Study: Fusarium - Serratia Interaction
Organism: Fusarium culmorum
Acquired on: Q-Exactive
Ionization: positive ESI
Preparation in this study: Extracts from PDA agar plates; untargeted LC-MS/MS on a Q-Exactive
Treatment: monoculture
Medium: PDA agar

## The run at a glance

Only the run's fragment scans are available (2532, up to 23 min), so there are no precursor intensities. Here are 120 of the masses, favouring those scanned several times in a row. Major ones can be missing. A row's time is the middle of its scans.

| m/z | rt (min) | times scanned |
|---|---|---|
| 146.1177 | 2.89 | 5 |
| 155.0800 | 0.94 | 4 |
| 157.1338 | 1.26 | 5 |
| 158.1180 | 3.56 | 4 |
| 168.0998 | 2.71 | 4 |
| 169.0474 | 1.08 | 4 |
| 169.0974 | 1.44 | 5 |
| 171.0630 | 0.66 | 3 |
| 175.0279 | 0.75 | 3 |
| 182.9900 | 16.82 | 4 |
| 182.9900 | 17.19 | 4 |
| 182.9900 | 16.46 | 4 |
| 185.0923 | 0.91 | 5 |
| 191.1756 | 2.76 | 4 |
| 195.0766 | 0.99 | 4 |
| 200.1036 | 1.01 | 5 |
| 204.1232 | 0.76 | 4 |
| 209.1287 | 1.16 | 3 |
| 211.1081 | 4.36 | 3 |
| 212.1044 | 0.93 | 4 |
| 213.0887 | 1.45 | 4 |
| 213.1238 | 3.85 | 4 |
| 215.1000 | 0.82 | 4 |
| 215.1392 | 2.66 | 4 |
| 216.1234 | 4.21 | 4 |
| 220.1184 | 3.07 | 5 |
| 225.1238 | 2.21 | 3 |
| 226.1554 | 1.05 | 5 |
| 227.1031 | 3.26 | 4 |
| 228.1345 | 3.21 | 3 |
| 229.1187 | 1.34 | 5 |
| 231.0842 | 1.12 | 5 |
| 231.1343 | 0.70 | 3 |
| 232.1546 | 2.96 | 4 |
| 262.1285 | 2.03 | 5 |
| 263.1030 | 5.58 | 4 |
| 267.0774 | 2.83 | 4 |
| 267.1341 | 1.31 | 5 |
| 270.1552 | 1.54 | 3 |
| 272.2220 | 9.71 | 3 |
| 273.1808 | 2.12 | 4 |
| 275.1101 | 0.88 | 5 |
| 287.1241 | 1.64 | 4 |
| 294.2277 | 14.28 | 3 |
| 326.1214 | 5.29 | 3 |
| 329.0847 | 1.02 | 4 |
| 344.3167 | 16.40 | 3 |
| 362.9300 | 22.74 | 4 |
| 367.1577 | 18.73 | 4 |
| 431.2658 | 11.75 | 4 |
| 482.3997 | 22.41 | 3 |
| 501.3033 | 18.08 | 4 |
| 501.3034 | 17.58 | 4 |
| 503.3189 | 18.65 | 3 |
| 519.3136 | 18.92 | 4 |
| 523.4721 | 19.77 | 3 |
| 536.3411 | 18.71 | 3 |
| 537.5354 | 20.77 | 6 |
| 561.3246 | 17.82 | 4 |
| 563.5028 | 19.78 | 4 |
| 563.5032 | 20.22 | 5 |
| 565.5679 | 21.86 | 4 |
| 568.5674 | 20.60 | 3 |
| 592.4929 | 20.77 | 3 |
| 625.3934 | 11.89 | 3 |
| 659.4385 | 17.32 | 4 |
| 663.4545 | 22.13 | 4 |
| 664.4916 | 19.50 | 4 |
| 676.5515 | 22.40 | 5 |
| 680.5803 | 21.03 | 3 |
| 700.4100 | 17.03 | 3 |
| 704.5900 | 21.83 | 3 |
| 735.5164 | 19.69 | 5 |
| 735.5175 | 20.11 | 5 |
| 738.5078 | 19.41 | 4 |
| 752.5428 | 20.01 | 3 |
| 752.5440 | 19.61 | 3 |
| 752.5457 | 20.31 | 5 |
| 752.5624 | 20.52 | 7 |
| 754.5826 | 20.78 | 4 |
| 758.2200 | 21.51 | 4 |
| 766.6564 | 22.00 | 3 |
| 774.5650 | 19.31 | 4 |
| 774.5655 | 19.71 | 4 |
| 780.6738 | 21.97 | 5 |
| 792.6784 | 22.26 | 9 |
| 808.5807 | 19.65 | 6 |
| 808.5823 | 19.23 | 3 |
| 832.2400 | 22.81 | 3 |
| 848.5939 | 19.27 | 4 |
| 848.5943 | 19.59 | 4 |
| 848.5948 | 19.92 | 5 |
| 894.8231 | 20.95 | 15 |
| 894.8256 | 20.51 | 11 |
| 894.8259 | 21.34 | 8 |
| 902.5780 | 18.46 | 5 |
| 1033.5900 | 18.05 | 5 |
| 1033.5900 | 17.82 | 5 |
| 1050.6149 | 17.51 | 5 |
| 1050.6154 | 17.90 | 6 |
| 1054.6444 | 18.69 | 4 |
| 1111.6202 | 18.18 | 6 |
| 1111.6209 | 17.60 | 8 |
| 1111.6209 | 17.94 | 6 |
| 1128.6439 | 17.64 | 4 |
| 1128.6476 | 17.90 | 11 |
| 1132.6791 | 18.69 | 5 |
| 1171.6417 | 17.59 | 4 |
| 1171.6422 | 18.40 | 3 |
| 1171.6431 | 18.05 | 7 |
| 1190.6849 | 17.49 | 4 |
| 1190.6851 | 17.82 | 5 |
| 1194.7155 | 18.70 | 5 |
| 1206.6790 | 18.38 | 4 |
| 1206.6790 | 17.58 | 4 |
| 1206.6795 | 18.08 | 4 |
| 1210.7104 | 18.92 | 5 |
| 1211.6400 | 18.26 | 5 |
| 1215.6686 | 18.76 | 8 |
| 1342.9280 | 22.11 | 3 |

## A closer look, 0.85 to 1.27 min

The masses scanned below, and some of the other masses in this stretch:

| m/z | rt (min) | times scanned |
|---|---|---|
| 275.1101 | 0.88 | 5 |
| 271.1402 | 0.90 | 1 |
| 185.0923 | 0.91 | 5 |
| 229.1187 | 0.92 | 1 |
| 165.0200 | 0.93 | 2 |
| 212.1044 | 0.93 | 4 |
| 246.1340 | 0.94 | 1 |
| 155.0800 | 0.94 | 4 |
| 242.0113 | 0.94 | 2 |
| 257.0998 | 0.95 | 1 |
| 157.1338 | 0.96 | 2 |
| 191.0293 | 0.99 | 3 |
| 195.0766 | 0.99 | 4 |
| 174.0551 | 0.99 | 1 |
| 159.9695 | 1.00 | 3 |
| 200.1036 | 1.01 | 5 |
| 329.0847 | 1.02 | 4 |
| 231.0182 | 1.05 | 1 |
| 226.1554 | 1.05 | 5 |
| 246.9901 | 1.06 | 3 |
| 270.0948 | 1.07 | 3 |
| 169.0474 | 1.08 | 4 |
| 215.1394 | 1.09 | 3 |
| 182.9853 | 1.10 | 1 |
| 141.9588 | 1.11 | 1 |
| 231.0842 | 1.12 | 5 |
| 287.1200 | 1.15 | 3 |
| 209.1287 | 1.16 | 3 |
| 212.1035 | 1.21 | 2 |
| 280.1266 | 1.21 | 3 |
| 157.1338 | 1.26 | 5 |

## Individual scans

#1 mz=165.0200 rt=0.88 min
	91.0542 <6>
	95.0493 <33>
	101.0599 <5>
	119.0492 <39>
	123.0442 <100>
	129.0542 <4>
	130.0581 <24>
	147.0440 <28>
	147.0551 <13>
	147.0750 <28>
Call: Formula: undetermined. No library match.

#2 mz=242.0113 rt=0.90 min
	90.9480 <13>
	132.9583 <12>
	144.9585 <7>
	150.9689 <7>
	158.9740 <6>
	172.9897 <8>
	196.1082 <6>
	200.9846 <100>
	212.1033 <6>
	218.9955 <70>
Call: Likely inorganic or metal-containing ion. Estimated probability 0.80.

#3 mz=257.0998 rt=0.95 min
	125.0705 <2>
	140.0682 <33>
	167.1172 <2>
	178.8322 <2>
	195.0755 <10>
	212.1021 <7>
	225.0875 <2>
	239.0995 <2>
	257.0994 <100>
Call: Ion formula C10H18NaO6+; adduct and structure open. This ion alone may not settle the call.

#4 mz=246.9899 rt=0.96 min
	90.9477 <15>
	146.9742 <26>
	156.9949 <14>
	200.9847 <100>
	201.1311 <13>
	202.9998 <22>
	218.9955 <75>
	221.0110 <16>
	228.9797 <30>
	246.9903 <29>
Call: Reads as iron adduct ion (FeC7H11O6+). Estimated probability 0.82.

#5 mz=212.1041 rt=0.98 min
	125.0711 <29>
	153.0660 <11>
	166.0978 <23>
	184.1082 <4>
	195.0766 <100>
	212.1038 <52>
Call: C9H14N3O3+; most likely C9H13N3O3 as [M+H]+. No structure assigned. Estimated probability 0.72.
Peak assignments: 212.1038 C9H14N3O3+ (precursor); 195.0766 C9H11N2O3+ (loss of NH3); 184.1082 C8H14N3O2+ (loss of CO); 166.0978 C8H12N3O+ (loss of CH2O2); 153.0660 C7H9N2O2+ (loss of C2H5NO); 125.0711 C6H9N2O+ (loss of C3H5NO2)

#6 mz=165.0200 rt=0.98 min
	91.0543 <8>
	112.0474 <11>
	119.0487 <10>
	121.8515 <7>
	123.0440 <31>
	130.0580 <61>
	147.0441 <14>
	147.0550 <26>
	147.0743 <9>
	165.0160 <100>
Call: Formula: undetermined. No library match.

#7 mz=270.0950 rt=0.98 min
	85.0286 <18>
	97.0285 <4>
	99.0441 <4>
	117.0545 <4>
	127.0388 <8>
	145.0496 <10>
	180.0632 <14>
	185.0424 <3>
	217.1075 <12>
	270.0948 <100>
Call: Ranked ion formulas (unconfirmed): C10H17NNaO6+, score 0.61. If right, neutral C10H17NO6, [M+Na]+. Under C10H17NNaO6+: fragment formulas: 217.1075 C10H17O5+, 185.0424 C6H10NaO5+, 180.0632 C7H11NNaO3+, 145.0496 C6H9O4+, 127.0388 C6H7O3+, 117.0545 C5H9O3+, 99.0441 C5H7O2+, 97.0285 C5H5O2+, 85.0286 C4H5O2+. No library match.

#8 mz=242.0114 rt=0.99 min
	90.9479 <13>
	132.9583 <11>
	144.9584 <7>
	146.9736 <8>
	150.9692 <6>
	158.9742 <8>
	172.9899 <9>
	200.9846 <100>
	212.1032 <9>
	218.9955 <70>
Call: Likely inorganic or metal-containing ion. Estimated probability 0.80.

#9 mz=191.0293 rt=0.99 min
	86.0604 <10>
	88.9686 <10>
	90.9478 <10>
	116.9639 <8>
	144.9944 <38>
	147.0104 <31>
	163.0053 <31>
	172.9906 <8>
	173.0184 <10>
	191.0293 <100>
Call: Mass differences fit H2O to 173.0184. Formula: undetermined. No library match.

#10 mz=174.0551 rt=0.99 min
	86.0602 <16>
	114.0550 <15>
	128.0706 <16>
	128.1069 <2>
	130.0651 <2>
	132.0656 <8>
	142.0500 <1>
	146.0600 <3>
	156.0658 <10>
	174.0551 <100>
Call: C10H8NO2+; most likely C10H7NO2 as [M+H]+. No structure assigned.

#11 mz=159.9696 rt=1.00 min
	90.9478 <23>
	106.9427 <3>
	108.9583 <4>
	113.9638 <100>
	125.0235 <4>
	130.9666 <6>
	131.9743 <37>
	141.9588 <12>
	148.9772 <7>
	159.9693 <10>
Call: Likely inorganic or metal-containing ion. Estimated probability 0.80.

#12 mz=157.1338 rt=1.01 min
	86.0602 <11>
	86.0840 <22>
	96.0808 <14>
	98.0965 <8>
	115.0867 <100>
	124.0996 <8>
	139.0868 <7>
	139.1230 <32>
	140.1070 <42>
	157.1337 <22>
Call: C8H17N2O+; most likely C8H16N2O as [M+H]+. No structure assigned. Estimated probability 0.77.
Peak assignments: 157.1337 C8H17N2O+ (precursor); 140.1070 C8H14NO+ (loss of NH3); 139.1230 C8H15N2+ (loss of H2O); 115.0867 C5H11N2O+ (loss of C3H6); 98.0965 C6H12N+ (loss of C2H5NO); 96.0808 C6H10N+ (loss of C2H7NO); 86.0602 C4H8NO+ (loss of C4H9N)

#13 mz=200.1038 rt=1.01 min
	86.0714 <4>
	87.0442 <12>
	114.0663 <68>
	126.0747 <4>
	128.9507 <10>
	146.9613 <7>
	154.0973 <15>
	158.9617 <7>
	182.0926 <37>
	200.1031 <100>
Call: C8H14N3O3+; most likely C8H13N3O3 as [M+H]+. No structure assigned. Estimated probability 0.93.
Peak assignments: 200.1031 C8H14N3O3+ (precursor); 182.0926 C8H12N3O2+ (loss of H2O); 154.0973 C7H12N3O+ (loss of CH2O2); 114.0663 C4H8N3O+ (loss of C4H6O2); 87.0442 C4H7O2+ (loss of C4H7N3O); 86.0714 C3H8N3+ (loss of C5H6O3)
Structure candidates for C8H13N3O3 [M+H]+, most likely first: 4-(2-imino-3-methyl-5-oxoimidazolidin-1-yl)butanoic acid, CN1CC(=O)N(CCCC(=O)O)C1=N (0.41); CN1CC(=O)NC1=NCCCC(=O)O (in silico) (0.05); not listed (0.54)

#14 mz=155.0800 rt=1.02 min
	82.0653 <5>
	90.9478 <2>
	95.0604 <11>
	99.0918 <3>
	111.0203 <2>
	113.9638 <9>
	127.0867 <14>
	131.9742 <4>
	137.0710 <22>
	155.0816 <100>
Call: C7H11N2O2+; most likely C7H10N2O2 as [M+H]+. No structure assigned. Estimated probability 0.85.
Peak assignments: 155.0816 C7H11N2O2+ (precursor); 137.0710 C7H9N2O+ (loss of H2O); 127.0867 C6H11N2O+ (loss of CO); 99.0918 C5H11N2+ (loss of C2O2); 95.0604 C5H7N2+ (loss of C2H4O2); 82.0653 C5H8N+ (loss of C2H3NO2)

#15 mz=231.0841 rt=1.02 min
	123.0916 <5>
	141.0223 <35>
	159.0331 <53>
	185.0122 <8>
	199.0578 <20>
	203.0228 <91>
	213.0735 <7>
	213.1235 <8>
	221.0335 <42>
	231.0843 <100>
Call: Ion formula probably C8H16NaO6+. Some main peaks are unassigned, so the spectrum may be mixed.

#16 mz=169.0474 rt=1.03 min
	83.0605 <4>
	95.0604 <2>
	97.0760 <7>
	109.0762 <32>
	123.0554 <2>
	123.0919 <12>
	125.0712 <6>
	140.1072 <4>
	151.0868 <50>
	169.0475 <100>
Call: Ion formula probably C6H10NaO4+. This scan alone may not settle the call.

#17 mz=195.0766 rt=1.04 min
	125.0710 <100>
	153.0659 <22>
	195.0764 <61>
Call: Ion formula C9H11N2O3+; adduct and structure open. Estimated probability 0.98.
Peak assignments: 195.0764 C9H11N2O3+ (precursor); 153.0659 C7H9N2O2+ (loss of C2H2O); 125.0710 C6H9N2O+ (loss of C3H2O2)

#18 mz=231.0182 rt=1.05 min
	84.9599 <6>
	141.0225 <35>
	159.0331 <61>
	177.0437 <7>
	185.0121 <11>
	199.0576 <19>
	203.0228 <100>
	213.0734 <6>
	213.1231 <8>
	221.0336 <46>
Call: Reads as calcium adduct ion (CaC7H11O6+). Estimated probability 0.60.

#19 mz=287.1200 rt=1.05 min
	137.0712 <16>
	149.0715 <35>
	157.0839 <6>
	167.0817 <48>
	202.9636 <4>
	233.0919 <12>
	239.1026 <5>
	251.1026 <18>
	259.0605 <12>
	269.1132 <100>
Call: By mass alone: 137.0712 C7H9N2O+. Formula: undetermined. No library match.

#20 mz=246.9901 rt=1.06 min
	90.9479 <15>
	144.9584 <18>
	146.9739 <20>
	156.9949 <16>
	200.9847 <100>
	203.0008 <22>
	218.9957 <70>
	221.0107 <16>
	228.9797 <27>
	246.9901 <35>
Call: Reads as iron adduct ion (FeC7H11O6+). Estimated probability 0.82.

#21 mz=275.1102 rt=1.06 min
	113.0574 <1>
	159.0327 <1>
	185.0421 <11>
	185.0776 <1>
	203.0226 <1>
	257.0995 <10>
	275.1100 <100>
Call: C10H20NaO7+; most likely C10H20O7 as [M+Na]+. No structure assigned. Estimated probability 0.99.
Peak assignments: 275.1100 C10H20NaO7+ (precursor); 257.0995 C10H18NaO6+ (loss of H2O); 185.0776 C7H14NaO4+ (loss of C3H6O3); 185.0421 C6H10NaO5+ (loss of C4H10O2); 113.0574 C4H10NaO2+ (loss of C6H10O5)

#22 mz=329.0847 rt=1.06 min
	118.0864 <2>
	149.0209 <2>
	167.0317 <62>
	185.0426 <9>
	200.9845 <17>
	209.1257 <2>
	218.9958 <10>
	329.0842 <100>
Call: C12H18NaO9+; most likely C12H18O9 as [M+Na]+. No structure assigned. Estimated probability 0.94.
Peak assignments: 329.0842 C12H18NaO9+ (precursor); 185.0426 C6H10NaO5+ (loss of C6H8O4); 167.0317 C6H8NaO4+ (loss of C6H10O5)
Structure candidates for C12H18O9 [M+Na]+, most likely first: Penicitriketo, CC(=O)C1(O)C=C(OC2OC(CO)C(O)C(O)C2O)CO1 (0.11); CC1OC(CO)=C(OC2OC(CO)C(O)C(O)C2O)C1=O (0.06); CC1=C(OC2OC(CO)C(O)C(O)C2O)C(=O)C(O)CO1 (in silico) (0.05); not listed (0.78)

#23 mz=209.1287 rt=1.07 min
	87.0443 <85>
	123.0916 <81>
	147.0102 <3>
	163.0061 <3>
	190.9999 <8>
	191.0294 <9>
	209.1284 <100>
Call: Ion formula C11H17N2O2+; adduct and structure open. Estimated probability 0.99.
Peak assignments: 209.1284 C11H17N2O2+ (precursor); 123.0916 C7H11N2+ (loss of C4H6O2); 87.0443 C4H7O2+ (loss of C7H10N2)
Structure candidates for C11H17N2O2 [M]+, most likely first: CC(=O)OCC[n+]1ccc(N(C)C)cc1 (in silico) (0.13); CN(C)c1cc[n+](CCCC(=O)O)cc1 (in silico) (0.03); not listed (0.84)

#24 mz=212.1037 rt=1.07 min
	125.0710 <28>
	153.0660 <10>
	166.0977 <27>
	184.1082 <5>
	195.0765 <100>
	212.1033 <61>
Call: C9H14N3O3+; most likely C9H13N3O3 as [M+H]+. No structure assigned. Estimated probability 0.72. Likely class: Carboxylic acids and derivatives.
Peak assignments: 212.1033 C9H14N3O3+ (precursor); 195.0765 C9H11N2O3+ (loss of NH3); 184.1082 C8H14N3O2+ (loss of CO); 166.0977 C8H12N3O+ (loss of CH2O2); 153.0660 C7H9N2O2+ (loss of C2H5NO); 125.0710 C6H9N2O+ (loss of C3H5NO2)

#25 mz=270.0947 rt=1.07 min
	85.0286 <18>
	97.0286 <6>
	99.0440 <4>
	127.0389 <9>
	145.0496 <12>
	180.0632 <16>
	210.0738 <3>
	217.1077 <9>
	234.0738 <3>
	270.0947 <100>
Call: Mass differences fit 2 H2O to 234.0738, C2H4O2 to 210.0738. Ranked ion formulas (unconfirmed): C10H17NNaO6+, score 0.65. If right, neutral C10H17NO6, [M+Na]+. Under C10H17NNaO6+: fragments: 217.1077 C10H17O5+, 210.0738 C8H13NNaO4+, 180.0632 C7H11NNaO3+, 145.0496 C6H9O4+, 127.0389 C6H7O3+, 99.0440 C5H7O2+, 97.0286 C5H5O2+, 85.0286 C4H5O2+. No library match.

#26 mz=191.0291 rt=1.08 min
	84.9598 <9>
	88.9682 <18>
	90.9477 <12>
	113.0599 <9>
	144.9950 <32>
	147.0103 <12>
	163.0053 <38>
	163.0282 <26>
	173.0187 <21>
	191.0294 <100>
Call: Mass differences fit H2O to 173.0187. Formula: undetermined. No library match.

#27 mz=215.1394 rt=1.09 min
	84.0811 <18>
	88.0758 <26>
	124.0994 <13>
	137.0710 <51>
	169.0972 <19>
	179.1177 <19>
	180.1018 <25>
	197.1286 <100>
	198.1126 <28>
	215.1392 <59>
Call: C10H19N2O3+; most likely C10H18N2O3 as [M+H]+. No structure assigned. Estimated probability 0.76.
Peak assignments: 215.1392 C10H19N2O3+ (precursor); 198.1126 C10H16NO3+ (loss of NH3); 197.1286 C10H17N2O2+ (loss of H2O); 180.1018 C10H14NO2+ (loss of H2O + NH3); 179.1177 C10H15N2O+ (loss of 2 H2O); 169.0972 C8H13N2O2+ (loss of C2H6O); 137.0710 C7H9N2O+; 88.0758 C4H10NO+ (loss of C6H9NO2); 84.0811 C5H10N+ (loss of C5H9NO3)
Structure candidates for C10H18N2O3 [M+H]+, most likely first: Dethiobiotin, CC1NC(=O)NC1CCCCCC(=O)O (0.08); 6-amino-2-(cyclopropanecarbonylamino)hexanoic acid, NCCCCC(NC(=O)C1CC1)C(=O)O (0.05); not listed (0.87)

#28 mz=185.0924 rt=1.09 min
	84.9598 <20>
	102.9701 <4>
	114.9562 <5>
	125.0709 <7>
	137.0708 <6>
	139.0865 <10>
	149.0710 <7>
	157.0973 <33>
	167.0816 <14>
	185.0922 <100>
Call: Ion formula C8H13N2O3+; adduct and structure open. Estimated probability 0.98.
Peak assignments: 185.0922 C8H13N2O3+ (precursor); 167.0816 C8H11N2O2+ (loss of H2O); 157.0973 C7H13N2O2+ (loss of CO); 149.0710 C8H9N2O+ (loss of 2 H2O); 139.0865 C7H11N2O+ (loss of CH2O2); 137.0708 C7H9N2O+ (loss of CH4O2); 125.0709 C6H9N2O+ (loss of C2H4O2)

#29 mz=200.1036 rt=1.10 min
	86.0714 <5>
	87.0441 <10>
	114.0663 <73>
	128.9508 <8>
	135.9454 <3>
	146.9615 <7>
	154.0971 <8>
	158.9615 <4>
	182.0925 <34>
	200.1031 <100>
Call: C8H14N3O3+; most likely C8H13N3O3 as [M+H]+. No structure assigned. Estimated probability 0.93.
Peak assignments: 200.1031 C8H14N3O3+ (precursor); 182.0925 C8H12N3O2+ (loss of H2O); 154.0971 C7H12N3O+ (loss of CH2O2); 114.0663 C4H8N3O+ (loss of C4H6O2); 87.0441 C4H7O2+ (loss of C4H7N3O); 86.0714 C3H8N3+ (loss of C5H6O3)
Structure candidates for C8H13N3O3 [M+H]+, most likely first: 4-(2-imino-3-methyl-5-oxoimidazolidin-1-yl)butanoic acid, CN1CC(=O)N(CCCC(=O)O)C1=N (0.41); CN1CC(=O)NC1=NCCCC(=O)O (in silico) (0.05); not listed (0.54)

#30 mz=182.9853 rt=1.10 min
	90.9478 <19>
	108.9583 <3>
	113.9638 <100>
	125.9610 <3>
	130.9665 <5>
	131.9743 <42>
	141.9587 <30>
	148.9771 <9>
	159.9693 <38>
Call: Likely inorganic or metal-containing ion. Estimated probability 0.80.

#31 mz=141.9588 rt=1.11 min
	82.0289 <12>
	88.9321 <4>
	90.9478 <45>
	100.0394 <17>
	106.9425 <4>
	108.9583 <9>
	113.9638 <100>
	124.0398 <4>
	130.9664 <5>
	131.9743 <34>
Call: Likely inorganic or metal-containing ion. Estimated probability 0.80.

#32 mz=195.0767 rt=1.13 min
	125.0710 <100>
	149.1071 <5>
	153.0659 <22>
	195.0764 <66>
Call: Ion formula C9H11N2O3+; adduct and structure open. Estimated probability 0.98.
Peak assignments: 195.0764 C9H11N2O3+ (precursor); 153.0659 C7H9N2O2+ (loss of C2H2O); 125.0710 C6H9N2O+ (loss of C3H2O2)

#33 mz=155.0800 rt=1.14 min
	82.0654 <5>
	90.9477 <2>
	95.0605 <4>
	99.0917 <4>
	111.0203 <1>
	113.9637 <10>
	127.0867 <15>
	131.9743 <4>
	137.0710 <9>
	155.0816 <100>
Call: C7H11N2O2+; most likely C7H10N2O2 as [M+H]+. No structure assigned. Estimated probability 0.85.
Peak assignments: 155.0816 C7H11N2O2+ (precursor); 137.0710 C7H9N2O+ (loss of H2O); 127.0867 C6H11N2O+ (loss of CO); 99.0917 C5H11N2+ (loss of C2O2); 95.0605 C5H7N2+ (loss of C2H4O2); 82.0654 C5H8N+ (loss of C2H3NO2)

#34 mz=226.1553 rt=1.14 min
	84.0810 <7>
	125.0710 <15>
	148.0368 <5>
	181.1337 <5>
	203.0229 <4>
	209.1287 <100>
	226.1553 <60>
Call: C11H20N3O2+; most likely C11H19N3O2 as [M+H]+. No structure assigned. Estimated probability 0.96.
Peak assignments: 226.1553 C11H20N3O2+ (precursor); 209.1287 C11H17N2O2+ (loss of NH3); 181.1337 C10H17N2O+ (loss of CH3NO); 125.0710 C6H9N2O+ (loss of C5H11NO); 84.0810 C5H10N+ (loss of C6H10N2O2)
Structure candidates for C11H19N3O2 [M+H]+, most likely first: NCCCCC1NC(=O)C2CCCN2C1=O (0.40); not listed (0.60)

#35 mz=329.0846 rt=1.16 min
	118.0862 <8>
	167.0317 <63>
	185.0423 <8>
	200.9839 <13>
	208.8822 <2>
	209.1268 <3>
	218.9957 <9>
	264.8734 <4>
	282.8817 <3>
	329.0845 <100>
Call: C12H18NaO9+; most likely C12H18O9 as [M+Na]+. No structure assigned. Estimated probability 0.94.
Peak assignments: 329.0845 C12H18NaO9+ (precursor); 185.0423 C6H10NaO5+ (loss of C6H8O4); 167.0317 C6H8NaO4+ (loss of C6H10O5)
Structure candidates for C12H18O9 [M+Na]+, most likely first: Penicitriketo, CC(=O)C1(O)C=C(OC2OC(CO)C(O)C(O)C2O)CO1 (0.11); CC1OC(CO)=C(OC2OC(CO)C(O)C(O)C2O)C1=O (0.06); CC1=C(OC2OC(CO)C(O)C(O)C2O)C(=O)C(O)CO1 (in silico) (0.05); not listed (0.78)

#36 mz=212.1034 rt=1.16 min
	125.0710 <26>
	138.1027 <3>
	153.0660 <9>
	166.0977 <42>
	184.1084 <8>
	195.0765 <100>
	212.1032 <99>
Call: C9H14N3O3+; most likely C9H13N3O3 as [M+H]+. No structure assigned. Estimated probability 0.72. Likely class: Carboxylic acids and derivatives.
Peak assignments: 212.1032 C9H14N3O3+ (precursor); 195.0765 C9H11N2O3+ (loss of NH3); 184.1084 C8H14N3O2+ (loss of CO); 166.0977 C8H12N3O+ (loss of CH2O2); 153.0660 C7H9N2O2+ (loss of C2H5NO); 125.0710 C6H9N2O+ (loss of C3H5NO2)

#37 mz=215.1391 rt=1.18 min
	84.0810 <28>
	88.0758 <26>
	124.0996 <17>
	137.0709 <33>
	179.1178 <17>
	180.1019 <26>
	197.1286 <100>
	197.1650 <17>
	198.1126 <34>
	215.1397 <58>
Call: C10H19N2O3+; most likely C10H18N2O3 as [M+H]+. No structure assigned. Estimated probability 0.76.
Peak assignments: 215.1397 C10H19N2O3+ (precursor); 198.1126 C10H16NO3+ (loss of NH3); 197.1286 C10H17N2O2+ (loss of H2O); 180.1019 C10H14NO2+ (loss of H2O + NH3); 179.1178 C10H15N2O+ (loss of 2 H2O); 137.0709 C7H9N2O+; 88.0758 C4H10NO+ (loss of C6H9NO2); 84.0810 C5H10N+ (loss of C5H9NO3)
Structure candidates for C10H18N2O3 [M+H]+, most likely first: Dethiobiotin, CC1NC(=O)NC1CCCCCC(=O)O (0.08); 6-amino-2-(cyclopropanecarbonylamino)hexanoic acid, NCCCCC(NC(=O)C1CC1)C(=O)O (0.05); not listed (0.87)

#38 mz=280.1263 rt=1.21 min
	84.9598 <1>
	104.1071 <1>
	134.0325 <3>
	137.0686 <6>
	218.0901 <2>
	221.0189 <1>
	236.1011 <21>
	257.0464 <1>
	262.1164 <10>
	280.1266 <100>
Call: Ion formula probably C11H19N3NaO4+. Estimated probability 0.60. Likely class: Carboxylic acids and derivatives.
Peak assignments: 280.1266 C11H19N3NaO4+ (precursor); 262.1164 C11H17N3NaO3+ (loss of H2O); 236.1011 C9H15N3NaO3+ (loss of C2H4O); 218.0901 C9H13N3NaO2+ (loss of C2H6O2); 137.0686 C5H10N2NaO+ (loss of C6H9NO3); 134.0325 C4H5N3NaO+ (loss of C7H14O3); 104.1071 C5H14NO+ (loss of C6H5N2NaO3)
Structure candidates for C11H19N3O4 [M+Na]+, most likely first: CC(=O)NC(C(=O)N1CCCC1C(N)=O)C(C)O (in silico) (0.14); not listed (0.86)

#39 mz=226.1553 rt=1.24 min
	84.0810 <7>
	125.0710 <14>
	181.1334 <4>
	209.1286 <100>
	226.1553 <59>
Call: C11H20N3O2+; most likely C11H19N3O2 as [M+H]+. No structure assigned. Estimated probability 0.98.
Peak assignments: 226.1553 C11H20N3O2+ (precursor); 209.1286 C11H17N2O2+ (loss of NH3); 181.1334 C10H17N2O+ (loss of CH3NO); 125.0710 C6H9N2O+ (loss of C5H11NO); 84.0810 C5H10N+ (loss of C6H10N2O2)
Structure candidates for C11H19N3O2 [M+H]+, most likely first: NCCCCC1NC(=O)C2CCCN2C1=O (0.40); not listed (0.60)

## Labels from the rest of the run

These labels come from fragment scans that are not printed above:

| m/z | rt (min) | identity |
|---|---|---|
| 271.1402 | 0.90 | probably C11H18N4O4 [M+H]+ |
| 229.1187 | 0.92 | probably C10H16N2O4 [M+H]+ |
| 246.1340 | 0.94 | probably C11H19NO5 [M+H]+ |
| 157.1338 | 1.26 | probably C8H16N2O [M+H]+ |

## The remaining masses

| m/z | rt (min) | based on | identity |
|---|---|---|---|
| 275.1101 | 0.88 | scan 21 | probably C10H20O7 [M+Na]+ |
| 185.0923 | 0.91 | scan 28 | C8H13N2O3+ |
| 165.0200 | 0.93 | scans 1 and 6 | unassigned |
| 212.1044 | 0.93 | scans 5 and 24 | probably C9H13N3O3 [M+H]+ |
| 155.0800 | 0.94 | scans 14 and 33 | probably C7H10N2O2 [M+H]+ |
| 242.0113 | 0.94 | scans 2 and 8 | probably an inorganic or metal-containing ion |
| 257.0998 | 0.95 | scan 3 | probably C10H18NaO6+ |
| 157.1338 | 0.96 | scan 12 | probably C8H16N2O [M+H]+ |
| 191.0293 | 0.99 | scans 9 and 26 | unassigned |
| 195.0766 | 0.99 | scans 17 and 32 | C9H11N2O3+ |
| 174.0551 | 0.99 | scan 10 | probably C10H7NO2 [M+H]+ |
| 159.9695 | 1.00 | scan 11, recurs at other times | probably an inorganic or metal-containing ion (perhaps background, or a peak's tail) |
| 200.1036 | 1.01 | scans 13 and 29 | probably C8H13N3O3 [M+H]+ |
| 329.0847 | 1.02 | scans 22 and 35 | probably C12H18O9 [M+Na]+ |
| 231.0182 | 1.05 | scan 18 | probably a calcium adduct ion |
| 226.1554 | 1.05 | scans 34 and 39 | probably C11H19N3O2 [M+H]+ |
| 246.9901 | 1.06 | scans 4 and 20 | probably an iron adduct ion |
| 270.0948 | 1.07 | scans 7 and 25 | unassigned |
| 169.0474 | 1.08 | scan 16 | tentatively C6H10NaO4+ |
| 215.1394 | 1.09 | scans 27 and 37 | probably C10H18N2O3 [M+H]+ |
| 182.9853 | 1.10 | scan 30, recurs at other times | probably an inorganic or metal-containing ion (perhaps background, or a peak's tail) |
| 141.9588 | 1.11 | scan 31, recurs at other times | probably an inorganic or metal-containing ion (perhaps background, or a peak's tail) |
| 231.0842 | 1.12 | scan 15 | tentatively C8H16NaO6+ (the spectrum may be mixed) |
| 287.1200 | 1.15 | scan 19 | unassigned |
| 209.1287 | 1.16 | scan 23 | C11H17N2O2+ |
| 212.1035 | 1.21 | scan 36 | probably C9H13N3O3 [M+H]+ |
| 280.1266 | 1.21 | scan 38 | tentatively C11H19N3NaO4+ |